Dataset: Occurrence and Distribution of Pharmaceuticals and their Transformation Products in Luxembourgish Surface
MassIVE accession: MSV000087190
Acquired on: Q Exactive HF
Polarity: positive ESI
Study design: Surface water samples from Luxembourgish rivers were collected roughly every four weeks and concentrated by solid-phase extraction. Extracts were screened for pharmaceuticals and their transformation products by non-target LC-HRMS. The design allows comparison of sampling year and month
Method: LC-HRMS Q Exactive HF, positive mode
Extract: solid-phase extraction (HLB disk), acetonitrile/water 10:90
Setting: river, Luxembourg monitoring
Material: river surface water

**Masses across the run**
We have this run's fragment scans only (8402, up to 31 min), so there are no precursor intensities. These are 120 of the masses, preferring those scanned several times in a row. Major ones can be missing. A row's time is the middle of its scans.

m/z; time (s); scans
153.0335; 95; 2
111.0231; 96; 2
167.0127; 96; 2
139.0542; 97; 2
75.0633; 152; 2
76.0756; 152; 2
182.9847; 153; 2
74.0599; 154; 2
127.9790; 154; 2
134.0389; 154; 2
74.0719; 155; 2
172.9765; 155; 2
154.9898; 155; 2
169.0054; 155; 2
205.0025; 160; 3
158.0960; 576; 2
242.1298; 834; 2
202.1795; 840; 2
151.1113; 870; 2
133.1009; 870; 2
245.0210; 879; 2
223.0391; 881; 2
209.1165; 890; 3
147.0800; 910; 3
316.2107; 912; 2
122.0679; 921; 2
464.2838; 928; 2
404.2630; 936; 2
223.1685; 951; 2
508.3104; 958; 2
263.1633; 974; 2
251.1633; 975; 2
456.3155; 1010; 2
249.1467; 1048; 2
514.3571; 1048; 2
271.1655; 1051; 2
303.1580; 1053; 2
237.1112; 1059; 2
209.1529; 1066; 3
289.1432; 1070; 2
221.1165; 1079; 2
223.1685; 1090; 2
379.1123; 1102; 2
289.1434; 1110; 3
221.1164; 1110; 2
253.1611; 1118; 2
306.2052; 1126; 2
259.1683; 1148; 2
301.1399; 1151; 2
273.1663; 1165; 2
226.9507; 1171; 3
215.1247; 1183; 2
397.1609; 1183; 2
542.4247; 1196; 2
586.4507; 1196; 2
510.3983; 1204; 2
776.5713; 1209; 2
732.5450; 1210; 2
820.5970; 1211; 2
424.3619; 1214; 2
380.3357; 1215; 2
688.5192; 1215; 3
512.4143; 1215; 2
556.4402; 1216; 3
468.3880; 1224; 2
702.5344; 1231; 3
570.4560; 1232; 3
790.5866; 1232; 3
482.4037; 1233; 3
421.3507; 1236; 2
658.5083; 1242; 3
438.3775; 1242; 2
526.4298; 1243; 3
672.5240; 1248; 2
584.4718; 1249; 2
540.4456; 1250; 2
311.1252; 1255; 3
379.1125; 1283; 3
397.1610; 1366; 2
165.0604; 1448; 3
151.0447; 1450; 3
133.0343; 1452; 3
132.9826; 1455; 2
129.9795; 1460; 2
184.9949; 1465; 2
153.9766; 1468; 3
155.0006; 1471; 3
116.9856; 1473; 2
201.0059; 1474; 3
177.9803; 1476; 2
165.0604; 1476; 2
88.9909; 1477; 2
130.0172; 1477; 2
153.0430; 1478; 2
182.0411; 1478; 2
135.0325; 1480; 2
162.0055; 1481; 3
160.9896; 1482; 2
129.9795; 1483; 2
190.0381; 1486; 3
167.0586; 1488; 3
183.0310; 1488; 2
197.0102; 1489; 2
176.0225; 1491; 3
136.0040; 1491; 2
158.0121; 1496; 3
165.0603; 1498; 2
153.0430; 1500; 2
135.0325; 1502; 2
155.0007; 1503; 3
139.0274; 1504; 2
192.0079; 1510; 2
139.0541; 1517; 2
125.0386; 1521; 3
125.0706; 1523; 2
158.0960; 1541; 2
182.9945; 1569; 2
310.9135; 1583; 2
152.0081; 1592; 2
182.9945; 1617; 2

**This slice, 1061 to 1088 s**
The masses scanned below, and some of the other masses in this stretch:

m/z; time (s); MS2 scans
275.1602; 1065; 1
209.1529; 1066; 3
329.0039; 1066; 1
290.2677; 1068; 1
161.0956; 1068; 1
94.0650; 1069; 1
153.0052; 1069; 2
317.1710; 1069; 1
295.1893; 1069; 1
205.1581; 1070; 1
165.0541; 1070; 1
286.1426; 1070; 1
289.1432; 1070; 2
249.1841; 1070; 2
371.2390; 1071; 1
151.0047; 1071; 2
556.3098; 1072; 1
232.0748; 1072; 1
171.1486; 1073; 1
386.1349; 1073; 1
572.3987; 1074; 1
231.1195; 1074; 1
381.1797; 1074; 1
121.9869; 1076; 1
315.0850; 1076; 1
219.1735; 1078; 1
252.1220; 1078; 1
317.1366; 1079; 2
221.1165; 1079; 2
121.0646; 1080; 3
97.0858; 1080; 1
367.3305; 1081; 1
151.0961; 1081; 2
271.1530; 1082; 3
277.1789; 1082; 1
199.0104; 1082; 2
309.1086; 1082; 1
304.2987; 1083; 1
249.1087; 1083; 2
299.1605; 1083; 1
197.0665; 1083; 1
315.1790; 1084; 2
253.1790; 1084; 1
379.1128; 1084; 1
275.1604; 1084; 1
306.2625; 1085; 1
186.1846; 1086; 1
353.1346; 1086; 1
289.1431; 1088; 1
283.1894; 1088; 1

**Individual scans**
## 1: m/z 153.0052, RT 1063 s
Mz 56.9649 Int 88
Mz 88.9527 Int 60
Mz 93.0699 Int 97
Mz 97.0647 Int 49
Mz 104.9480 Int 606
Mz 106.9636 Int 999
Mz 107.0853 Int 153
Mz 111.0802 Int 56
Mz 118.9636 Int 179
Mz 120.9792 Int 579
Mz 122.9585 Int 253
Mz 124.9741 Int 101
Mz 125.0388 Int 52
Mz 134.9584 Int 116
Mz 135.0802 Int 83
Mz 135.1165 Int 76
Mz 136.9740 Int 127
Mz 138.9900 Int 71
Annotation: Likely inorganic or metal-containing ion. This scan alone may not settle the call. Estimated probability 0.78.

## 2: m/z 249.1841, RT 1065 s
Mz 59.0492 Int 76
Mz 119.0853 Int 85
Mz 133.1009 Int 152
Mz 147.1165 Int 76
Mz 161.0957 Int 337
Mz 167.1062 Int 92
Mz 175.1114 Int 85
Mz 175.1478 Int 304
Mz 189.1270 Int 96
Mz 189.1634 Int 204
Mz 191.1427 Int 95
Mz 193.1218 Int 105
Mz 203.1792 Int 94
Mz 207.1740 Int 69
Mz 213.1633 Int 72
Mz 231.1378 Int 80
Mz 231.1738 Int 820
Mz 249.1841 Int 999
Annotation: Ion C16H25O2+, likely [M+H]+ of C16H24O2; structure open. Estimated probability 0.79.
Peak assignments: 59.0492 C3H7O+ | 119.0853 C9H11+ | 133.1009 C10H13+ | 147.1165 C11H15+ | 161.0957 C11H13O+ (loss of C5H12O) | 167.1062 C10H15O2+ (loss of C6H10) | 175.1114 C12H15O+ (loss of C4H10O) | 175.1478 C13H19+ (loss of C3H6O2) | 189.1270 C13H17O+ (loss of C3H8O) | 189.1634 C14H21+ (loss of C2H4O2) | 191.1427 C13H19O+ (loss of C3H6O) | 193.1218 C12H17O2+ (loss of C4H8) | 203.1792 C15H23+ (loss of CH2O2) | 207.1740 C14H23O+ (loss of C2H2O) | 213.1633 C16H21+ (loss of 2 H2O) | 231.1738 C16H23O+ (loss of H2O) | 249.1841 C16H25O2+ (precursor)

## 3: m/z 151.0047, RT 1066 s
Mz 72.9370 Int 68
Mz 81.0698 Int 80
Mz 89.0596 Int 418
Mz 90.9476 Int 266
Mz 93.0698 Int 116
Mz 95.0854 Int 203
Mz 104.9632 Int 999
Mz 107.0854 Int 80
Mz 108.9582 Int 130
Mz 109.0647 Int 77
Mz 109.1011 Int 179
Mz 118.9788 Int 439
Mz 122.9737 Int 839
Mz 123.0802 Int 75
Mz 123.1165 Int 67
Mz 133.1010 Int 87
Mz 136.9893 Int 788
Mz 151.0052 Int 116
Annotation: Likely inorganic or metal-containing ion. Estimated probability 0.80.

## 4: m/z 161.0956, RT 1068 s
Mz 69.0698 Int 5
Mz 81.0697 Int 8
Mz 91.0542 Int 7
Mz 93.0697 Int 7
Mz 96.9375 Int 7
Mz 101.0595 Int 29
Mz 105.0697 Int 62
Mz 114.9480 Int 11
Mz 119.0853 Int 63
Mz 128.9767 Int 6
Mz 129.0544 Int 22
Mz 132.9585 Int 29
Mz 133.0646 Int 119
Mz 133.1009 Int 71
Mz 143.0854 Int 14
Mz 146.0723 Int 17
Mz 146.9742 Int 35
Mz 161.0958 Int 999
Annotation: Composition C11H13O+; not identified further. Estimated probability 1.00.
Peak assignments: 69.0698 C5H9+ (loss of C6H4O) | 81.0697 C6H9+ (loss of C5H4O) | 91.0542 C7H7+ (loss of C4H6O) | 93.0697 C7H9+ (loss of C4H4O) | 105.0697 C8H9+ (loss of C3H4O) | 119.0853 C9H11+ (loss of C2H2O) | 133.0646 C9H9O+ (loss of C2H4) | 133.1009 C10H13+ (loss of CO) | 143.0854 C11H11+ (loss of H2O) | 146.0723 C10H10O+• | 161.0958 C11H13O+ (precursor)

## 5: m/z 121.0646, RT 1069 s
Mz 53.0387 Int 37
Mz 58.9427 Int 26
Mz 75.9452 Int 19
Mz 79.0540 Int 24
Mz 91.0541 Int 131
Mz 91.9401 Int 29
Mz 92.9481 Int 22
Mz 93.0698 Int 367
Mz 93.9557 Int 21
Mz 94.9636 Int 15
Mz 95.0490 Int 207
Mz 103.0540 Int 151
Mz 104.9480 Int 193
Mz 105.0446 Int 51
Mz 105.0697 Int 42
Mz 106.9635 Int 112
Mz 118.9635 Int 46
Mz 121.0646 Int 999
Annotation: Composition C8H9O+; not identified further. Estimated probability 1.00.
Peak assignments: 53.0387 C4H5+ (loss of C4H4O) | 79.0540 C6H7+ (loss of C2H2O) | 91.0541 C7H7+ (loss of CH2O) | 93.0698 C7H9+ (loss of CO) | 95.0490 C6H7O+ (loss of C2H2) | 103.0540 C8H7+ (loss of H2O) | 121.0646 C8H9O+ (precursor)

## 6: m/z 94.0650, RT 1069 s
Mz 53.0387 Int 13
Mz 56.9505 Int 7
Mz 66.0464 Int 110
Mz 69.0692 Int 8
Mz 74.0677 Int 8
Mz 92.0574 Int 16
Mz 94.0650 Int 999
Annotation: Composition C6H8N+; not identified further. Estimated probability 1.00.
Peak assignments: 53.0387 C4H5+ (loss of C2H3N) | 94.0650 C6H8N+ (precursor)

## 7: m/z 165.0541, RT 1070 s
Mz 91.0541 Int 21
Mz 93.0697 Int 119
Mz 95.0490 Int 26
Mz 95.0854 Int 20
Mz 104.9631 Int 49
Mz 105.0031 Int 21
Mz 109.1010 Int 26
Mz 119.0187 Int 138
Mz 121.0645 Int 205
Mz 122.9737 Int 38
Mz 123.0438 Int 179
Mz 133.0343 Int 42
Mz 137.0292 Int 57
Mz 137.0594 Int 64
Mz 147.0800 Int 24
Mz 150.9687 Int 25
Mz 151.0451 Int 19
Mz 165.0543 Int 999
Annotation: Composition C9H9O3+; not identified further. Estimated probability 0.99.
Peak assignments: 91.0541 C7H7+ (loss of C2H2O3) | 93.0697 C7H9+ (loss of C2O3) | 95.0490 C6H7O+ (loss of C3H2O2) | 121.0645 C8H9O+ (loss of CO2) | 123.0438 C7H7O2+ (loss of C2H2O) | 137.0594 C8H9O2+ (loss of CO) | 165.0543 C9H9O3+ (precursor)

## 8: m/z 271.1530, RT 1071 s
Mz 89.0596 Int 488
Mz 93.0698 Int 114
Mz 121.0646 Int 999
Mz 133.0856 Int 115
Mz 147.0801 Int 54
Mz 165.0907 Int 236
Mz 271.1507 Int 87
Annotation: [M+H]+ of C14H22O5, probably 2-[2-[2-(2-phenoxyethoxy)ethoxy]ethoxy]ethanol, OCCOCCOCCOCCOc1ccccc1. Estimated probability 0.77.
Structure candidates for C14H22O5 [M+H]+, most likely first: 2-[2-[2-(2-phenoxyethoxy)ethoxy]ethoxy]ethanol, OCCOCCOCCOCCOc1ccccc1: 77% | none of these: 23%
Peak assignments: 89.0596 C4H9O2+ from *CCOCCO | 93.0698 C7H9+ | 121.0646 C8H9O+ from *CCOc1ccccc1 | 133.0856 C6H13O3+ from *CCOCCOCCO | 147.0801 C10H11O+ | 165.0907 C10H13O2+ from *CCOCCOc1ccccc1 | 271.1507 C14H23O5+ (precursor)

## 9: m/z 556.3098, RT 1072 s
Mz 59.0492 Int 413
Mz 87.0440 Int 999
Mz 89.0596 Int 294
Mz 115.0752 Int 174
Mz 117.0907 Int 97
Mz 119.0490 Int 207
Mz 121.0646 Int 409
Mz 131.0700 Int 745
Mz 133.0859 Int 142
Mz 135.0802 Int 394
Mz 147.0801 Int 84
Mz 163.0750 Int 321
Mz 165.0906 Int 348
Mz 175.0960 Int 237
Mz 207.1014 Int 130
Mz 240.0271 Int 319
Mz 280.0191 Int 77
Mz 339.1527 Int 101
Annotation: Formula candidates: C28H46NO10+, score 0.70. If C28H46NO10+: assigned product ions: 207.1014 C12H15O3+, 175.0960 C8H15O4+, 165.0906 C10H13O2+, 163.0750 C10H11O2+, 147.0801 C10H11O+, 135.0802 C9H11O+, 133.0859 C6H13O3+, 131.0700 C6H11O3+, 121.0646 C8H9O+, 119.0490 C8H7O+, 117.0907 C6H13O2+, 115.0752 C6H11O2+, 89.0596 C4H9O2+, 87.0440 C4H7O2+, 59.0492 C3H7O+. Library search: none.

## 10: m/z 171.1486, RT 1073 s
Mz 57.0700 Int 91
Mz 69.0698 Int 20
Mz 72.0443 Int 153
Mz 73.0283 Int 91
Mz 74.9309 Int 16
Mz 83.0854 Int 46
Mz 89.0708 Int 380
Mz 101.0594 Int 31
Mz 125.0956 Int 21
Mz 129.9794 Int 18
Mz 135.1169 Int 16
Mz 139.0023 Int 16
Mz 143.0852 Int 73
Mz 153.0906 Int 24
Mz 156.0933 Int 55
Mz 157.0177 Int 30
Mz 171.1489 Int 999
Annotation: [M+H]+ of C9H18N2O; a weak lead is 3-Cyclohexyl-1,1-dimethylurea, CN(C)C(=O)NC1CCCCC1 or something close to it. Estimated probability 0.51.
Structure candidates for C9H18N2O [M+H]+, most likely first: 3-Cyclohexyl-1,1-dimethylurea, CN(C)C(=O)NC1CCCCC1: 32% | none of these: 68%
Peak assignments: 57.0700 C4H9+ | 69.0698 C5H9+ | 72.0443 C3H6NO+ (loss of C6H13N) | 83.0854 C6H11+ (loss of C3H8N2O) | 89.0708 C3H9N2O+ (loss of C6H10) | 125.0956 C8H13O+ (loss of CH6N2) | 171.1489 C9H19N2O+ (precursor)

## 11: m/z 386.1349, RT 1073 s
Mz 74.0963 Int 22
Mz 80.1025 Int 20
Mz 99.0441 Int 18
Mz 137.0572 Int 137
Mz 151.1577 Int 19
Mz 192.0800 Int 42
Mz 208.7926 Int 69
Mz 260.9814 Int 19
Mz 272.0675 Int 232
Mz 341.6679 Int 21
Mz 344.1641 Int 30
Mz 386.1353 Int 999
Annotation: Ion C22H21NNaO4+, likely [M+Na]+ of C22H21NO4; structure open. This ion alone may not settle the call. Estimated probability 0.92.
Peak assignments: 74.0963 C4H12N+ | 99.0441 C5H7O2+ | 137.0572 C6H10NaO2+ | 192.0800 C14H10N+ | 272.0675 C16H11NNaO2+ | 386.1353 C22H21NNaO4+ (precursor)

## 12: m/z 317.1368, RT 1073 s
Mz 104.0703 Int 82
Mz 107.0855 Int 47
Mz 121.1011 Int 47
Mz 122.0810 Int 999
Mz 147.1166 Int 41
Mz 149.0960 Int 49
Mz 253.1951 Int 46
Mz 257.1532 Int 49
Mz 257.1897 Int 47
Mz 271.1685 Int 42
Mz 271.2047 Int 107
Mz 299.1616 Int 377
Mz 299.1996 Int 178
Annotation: Low-mass fragments fit 122.0810 C4H12NO3+, 104.0703 C4H10NO2+. Formula: undetermined. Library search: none.

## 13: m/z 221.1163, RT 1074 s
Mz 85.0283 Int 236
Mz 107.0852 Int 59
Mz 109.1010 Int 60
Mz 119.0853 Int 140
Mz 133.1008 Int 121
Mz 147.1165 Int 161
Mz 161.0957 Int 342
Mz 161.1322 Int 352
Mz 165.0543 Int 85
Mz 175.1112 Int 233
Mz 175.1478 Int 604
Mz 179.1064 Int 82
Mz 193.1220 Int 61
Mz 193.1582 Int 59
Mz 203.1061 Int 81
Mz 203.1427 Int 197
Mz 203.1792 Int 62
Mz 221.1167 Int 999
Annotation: Composition C13H17O3+; not identified further. Estimated probability 1.00.
Peak assignments: 85.0283 C4H5O2+ | 107.0852 C8H11+ | 109.1010 C8H13+ | 119.0853 C9H11+ | 133.1008 C10H13+ (loss of C3H4O3) | 147.1165 C11H15+ (loss of C2H2O3) | 161.0957 C11H13O+ (loss of C2H4O2) | 165.0543 C9H9O3+ (loss of C4H8) | 175.1112 C12H15O+ (loss of CH2O2) | 179.1064 C11H15O2+ (loss of C2H2O) | 193.1220 C12H17O2+ (loss of CO) | 203.1061 C13H15O2+ (loss of H2O) | 221.1167 C13H17O3+ (precursor)

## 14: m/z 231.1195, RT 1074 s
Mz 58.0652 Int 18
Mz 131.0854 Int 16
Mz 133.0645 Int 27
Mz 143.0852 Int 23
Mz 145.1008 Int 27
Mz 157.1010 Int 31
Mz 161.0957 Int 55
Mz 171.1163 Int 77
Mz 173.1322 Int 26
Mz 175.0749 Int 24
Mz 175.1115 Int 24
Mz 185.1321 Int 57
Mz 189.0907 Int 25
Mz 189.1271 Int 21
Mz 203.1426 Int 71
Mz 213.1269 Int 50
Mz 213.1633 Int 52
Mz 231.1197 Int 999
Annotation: Low-mass fragments fit 173.1322 C13H17+, 171.1163 C13H15+, 157.1010 C12H13+, 145.1008 C11H13+, 143.0852 C11H11+, 131.0854 C10H11+. Formula: undetermined. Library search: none.

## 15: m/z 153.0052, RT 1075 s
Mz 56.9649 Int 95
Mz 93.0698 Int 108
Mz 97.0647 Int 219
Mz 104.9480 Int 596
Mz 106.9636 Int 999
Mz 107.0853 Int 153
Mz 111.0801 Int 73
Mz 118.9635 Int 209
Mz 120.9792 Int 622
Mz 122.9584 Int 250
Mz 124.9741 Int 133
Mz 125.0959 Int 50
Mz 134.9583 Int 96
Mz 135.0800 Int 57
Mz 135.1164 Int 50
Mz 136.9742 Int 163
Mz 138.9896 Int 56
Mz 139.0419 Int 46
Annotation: Likely inorganic or metal-containing ion. This scan alone may not settle the call. Estimated probability 0.78.

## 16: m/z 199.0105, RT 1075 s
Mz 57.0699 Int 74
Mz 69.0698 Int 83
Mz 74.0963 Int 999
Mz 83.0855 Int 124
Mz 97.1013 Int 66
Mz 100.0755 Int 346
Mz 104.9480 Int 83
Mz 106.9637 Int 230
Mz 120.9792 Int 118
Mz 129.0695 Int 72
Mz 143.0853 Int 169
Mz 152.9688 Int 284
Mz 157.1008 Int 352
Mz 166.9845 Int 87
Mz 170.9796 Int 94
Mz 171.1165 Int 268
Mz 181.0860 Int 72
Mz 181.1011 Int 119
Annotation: Likely nickel adduct ion: NiC4H13O5+. This scan alone may not settle the call. Estimated probability 0.72.

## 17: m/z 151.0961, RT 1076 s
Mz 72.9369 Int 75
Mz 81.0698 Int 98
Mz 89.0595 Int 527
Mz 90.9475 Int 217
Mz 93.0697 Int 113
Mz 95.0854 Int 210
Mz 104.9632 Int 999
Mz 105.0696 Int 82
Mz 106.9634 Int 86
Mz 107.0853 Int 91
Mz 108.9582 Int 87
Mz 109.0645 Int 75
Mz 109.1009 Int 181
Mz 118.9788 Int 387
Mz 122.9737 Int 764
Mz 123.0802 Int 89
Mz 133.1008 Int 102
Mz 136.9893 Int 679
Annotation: Ion C6H15O4+, likely [M+H]+ of C6H14O4; structure open. Some main peaks are unassigned, so the spectrum may be mixed.

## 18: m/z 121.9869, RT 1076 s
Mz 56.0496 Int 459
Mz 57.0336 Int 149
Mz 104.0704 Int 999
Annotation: Likely inorganic or metal-containing ion. This scan alone may not settle the call. Estimated probability 0.78.

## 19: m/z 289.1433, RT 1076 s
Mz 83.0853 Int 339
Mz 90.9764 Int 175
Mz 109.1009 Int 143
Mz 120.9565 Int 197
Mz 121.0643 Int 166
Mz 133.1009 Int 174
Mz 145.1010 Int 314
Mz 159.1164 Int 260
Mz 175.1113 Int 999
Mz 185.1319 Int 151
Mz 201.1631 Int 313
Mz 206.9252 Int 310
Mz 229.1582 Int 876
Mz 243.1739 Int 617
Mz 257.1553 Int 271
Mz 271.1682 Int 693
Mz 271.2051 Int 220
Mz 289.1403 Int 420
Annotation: Ion formula probably C17H21O4+. This scan alone may not settle the call. Estimated probability 0.85.
Peak assignments: 83.0853 C6H11+ | 109.1009 C8H13+ | 121.0643 C8H9O+ | 133.1009 C10H13+ | 145.1010 C11H13+ | 159.1164 C12H15+ | 175.1113 C12H15O+ | 185.1319 C14H17+ | 201.1631 C15H21+ (loss of C2O4) | 289.1403 C17H21O4+ (precursor)

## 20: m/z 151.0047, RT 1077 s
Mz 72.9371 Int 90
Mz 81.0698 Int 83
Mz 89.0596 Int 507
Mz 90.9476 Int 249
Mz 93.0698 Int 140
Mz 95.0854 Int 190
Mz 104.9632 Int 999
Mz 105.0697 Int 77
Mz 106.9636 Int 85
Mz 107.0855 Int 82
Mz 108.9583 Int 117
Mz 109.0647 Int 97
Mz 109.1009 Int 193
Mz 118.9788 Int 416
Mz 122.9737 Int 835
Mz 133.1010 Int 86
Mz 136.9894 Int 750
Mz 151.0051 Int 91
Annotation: Likely inorganic or metal-containing ion. Estimated probability 0.80.

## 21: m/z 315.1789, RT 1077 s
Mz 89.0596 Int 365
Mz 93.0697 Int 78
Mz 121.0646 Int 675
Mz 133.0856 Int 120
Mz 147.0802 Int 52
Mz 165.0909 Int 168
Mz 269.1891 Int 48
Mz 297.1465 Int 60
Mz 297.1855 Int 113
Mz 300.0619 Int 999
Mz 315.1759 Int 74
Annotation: Ion formula probably C16H27O6+. This ion alone may not settle the call. Estimated probability 0.63.
Peak assignments: 89.0596 C4H9O2+ | 93.0697 C7H9+ | 121.0646 C8H9O+ | 133.0856 C6H13O3+ | 147.0802 C10H11O+ | 165.0909 C10H13O2+

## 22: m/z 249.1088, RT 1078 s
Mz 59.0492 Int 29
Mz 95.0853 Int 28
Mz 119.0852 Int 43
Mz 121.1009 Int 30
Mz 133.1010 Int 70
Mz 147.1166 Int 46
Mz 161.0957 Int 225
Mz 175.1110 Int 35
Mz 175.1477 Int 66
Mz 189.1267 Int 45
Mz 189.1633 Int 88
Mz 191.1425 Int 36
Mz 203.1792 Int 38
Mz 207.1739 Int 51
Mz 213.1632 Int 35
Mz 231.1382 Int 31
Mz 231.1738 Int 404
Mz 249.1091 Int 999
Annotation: Composition C12H18NaO4+; not identified further. This ion alone may not settle the call.

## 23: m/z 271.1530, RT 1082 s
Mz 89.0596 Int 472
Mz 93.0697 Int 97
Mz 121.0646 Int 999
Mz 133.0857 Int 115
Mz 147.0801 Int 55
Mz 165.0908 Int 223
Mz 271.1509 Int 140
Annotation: [M+H]+ of C14H22O5, probably 2-[2-[2-(2-phenoxyethoxy)ethoxy]ethoxy]ethanol, OCCOCCOCCOCCOc1ccccc1. Estimated probability 0.76.
Structure candidates for C14H22O5 [M+H]+, most likely first: 2-[2-[2-(2-phenoxyethoxy)ethoxy]ethoxy]ethanol, OCCOCCOCCOCCOc1ccccc1: 76% | none of these: 24%
Peak assignments: 89.0596 C4H9O2+ from *CCOCCO | 93.0697 C7H9+ | 121.0646 C8H9O+ from *CCOc1ccccc1 | 133.0857 C6H13O3+ from *CCOCCOCCO | 147.0801 C10H11O+ | 165.0908 C10H13O2+ from *CCOCCOc1ccccc1 | 271.1509 C14H23O5+ (precursor)

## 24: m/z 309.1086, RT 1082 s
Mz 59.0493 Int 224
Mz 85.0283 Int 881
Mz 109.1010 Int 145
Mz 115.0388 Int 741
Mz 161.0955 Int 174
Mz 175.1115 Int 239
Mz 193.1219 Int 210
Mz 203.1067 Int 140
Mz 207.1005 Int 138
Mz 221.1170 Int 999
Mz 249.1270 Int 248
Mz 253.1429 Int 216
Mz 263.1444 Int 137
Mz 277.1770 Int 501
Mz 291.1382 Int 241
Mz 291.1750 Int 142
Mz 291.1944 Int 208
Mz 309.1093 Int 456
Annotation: Ion formula probably C14H22KO5+. This ion alone may not settle the call. Estimated probability 0.55.
Peak assignments: 59.0493 C3H7O+ | 85.0283 C4H5O2+ | 109.1010 C8H13+ | 115.0388 C5H7O3+ | 161.0955 C11H13O+ | 175.1115 C12H15O+ | 193.1219 C12H17O2+ | 203.1067 C13H15O2+ | 207.1005 C12H15O3+ | 221.1170 C13H17O3+ | 253.1429 C14H21O4+ (loss of HKO) | 309.1093 C14H22KO5+ (precursor)

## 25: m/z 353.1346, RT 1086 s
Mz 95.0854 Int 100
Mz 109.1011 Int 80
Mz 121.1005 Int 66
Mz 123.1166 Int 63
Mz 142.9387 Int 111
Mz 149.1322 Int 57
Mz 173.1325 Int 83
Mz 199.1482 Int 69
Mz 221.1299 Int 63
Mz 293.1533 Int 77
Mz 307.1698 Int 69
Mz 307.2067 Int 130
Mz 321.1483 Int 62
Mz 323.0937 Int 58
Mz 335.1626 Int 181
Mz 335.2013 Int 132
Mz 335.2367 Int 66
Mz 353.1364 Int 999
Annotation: Ion formula probably C16H26KO6+. This ion alone may not settle the call.

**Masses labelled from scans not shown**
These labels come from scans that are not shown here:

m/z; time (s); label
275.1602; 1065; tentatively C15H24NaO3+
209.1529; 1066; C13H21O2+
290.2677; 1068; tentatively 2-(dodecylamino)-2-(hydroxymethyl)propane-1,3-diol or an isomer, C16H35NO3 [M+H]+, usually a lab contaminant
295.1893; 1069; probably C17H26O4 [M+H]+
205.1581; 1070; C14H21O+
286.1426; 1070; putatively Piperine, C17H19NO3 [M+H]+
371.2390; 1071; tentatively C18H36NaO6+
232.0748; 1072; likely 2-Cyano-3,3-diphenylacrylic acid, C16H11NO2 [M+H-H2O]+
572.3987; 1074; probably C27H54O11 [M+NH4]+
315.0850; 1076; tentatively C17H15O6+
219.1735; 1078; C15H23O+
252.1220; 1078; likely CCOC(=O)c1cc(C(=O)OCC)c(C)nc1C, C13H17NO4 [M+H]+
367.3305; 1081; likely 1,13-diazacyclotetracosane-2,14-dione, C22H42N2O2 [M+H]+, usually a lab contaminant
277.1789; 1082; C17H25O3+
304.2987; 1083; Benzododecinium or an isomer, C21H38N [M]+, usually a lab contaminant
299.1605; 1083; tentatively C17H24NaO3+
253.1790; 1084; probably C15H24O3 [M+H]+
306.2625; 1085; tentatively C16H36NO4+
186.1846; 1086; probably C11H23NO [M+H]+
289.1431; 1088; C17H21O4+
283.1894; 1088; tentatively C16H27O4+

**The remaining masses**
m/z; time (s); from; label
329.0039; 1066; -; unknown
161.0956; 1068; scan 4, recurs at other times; C11H13O+ (perhaps background, or a peak's tail)
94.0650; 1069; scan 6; C6H8N+
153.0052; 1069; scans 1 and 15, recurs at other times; probably an inorganic or metal-containing ion (perhaps background, or a peak's tail)
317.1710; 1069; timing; probably [M+Na]+ of the molecule that gives 295.1893 (C17H26O4)
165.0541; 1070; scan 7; C9H9O3+
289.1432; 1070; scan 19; tentatively C17H21O4+
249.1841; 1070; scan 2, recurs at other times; probably C16H24O2 [M+H]+ (perhaps background, or a peak's tail)
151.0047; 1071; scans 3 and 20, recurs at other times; probably an inorganic or metal-containing ion (perhaps background, or a peak's tail)
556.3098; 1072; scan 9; unknown
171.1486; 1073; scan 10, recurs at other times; tentatively 3-Cyclohexyl-1,1-dimethylurea or an isomer, C9H18N2O [M+H]+ (perhaps background, or a peak's tail)
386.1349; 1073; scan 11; probably C22H21NO4 [M+Na]+
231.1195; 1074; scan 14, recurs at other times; unknown (perhaps background, or a peak's tail)
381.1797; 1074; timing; probably [M+NH4]+ of the molecule that gives 386.1349 (C22H21NO4)
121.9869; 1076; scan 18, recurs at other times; probably an inorganic or metal-containing ion (perhaps background, or a peak's tail)
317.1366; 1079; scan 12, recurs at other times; unknown (perhaps background, or a peak's tail)
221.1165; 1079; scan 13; C13H17O3+
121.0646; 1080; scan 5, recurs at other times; C8H9O+ (perhaps background, or a peak's tail)
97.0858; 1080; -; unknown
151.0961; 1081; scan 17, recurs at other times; probably C6H14O4 [M+H]+ (the spectrum may be mixed) (perhaps background, or a peak's tail)
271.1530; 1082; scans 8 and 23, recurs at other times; likely 2-[2-[2-(2-phenoxyethoxy)ethoxy]ethoxy]ethanol, C14H22O5 [M+H]+, usually a lab contaminant (perhaps background, or a peak's tail)
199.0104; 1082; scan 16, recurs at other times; probably a nickel adduct ion (perhaps background, or a peak's tail)
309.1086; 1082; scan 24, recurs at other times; tentatively C14H22KO5+ (perhaps background, or a peak's tail)
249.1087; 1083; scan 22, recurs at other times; probably C12H18NaO4+ (perhaps background, or a peak's tail)
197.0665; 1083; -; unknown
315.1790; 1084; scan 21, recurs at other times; tentatively C16H27O6+ (perhaps background, or a peak's tail)
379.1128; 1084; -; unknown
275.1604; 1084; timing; probably [M+Na]+ of the molecule that gives 253.1790 (C15H24O3)
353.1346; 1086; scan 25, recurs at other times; tentatively C16H26KO6+ (perhaps background, or a peak's tail)

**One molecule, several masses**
- At 1069 s, 2 masses probably come from one molecule, C17H26O4: 295.1893 [M+H]+ and 317.1710 [M+Na]+.
- At 1073 s, 2 masses probably come from one molecule, C22H21NO4: 386.1349 [M+Na]+ and 381.1797 [M+NH4]+.
- At 1084 s, 2 masses probably come from one molecule, C15H24O3: 253.1790 [M+H]+ and 275.1604 [M+Na]+.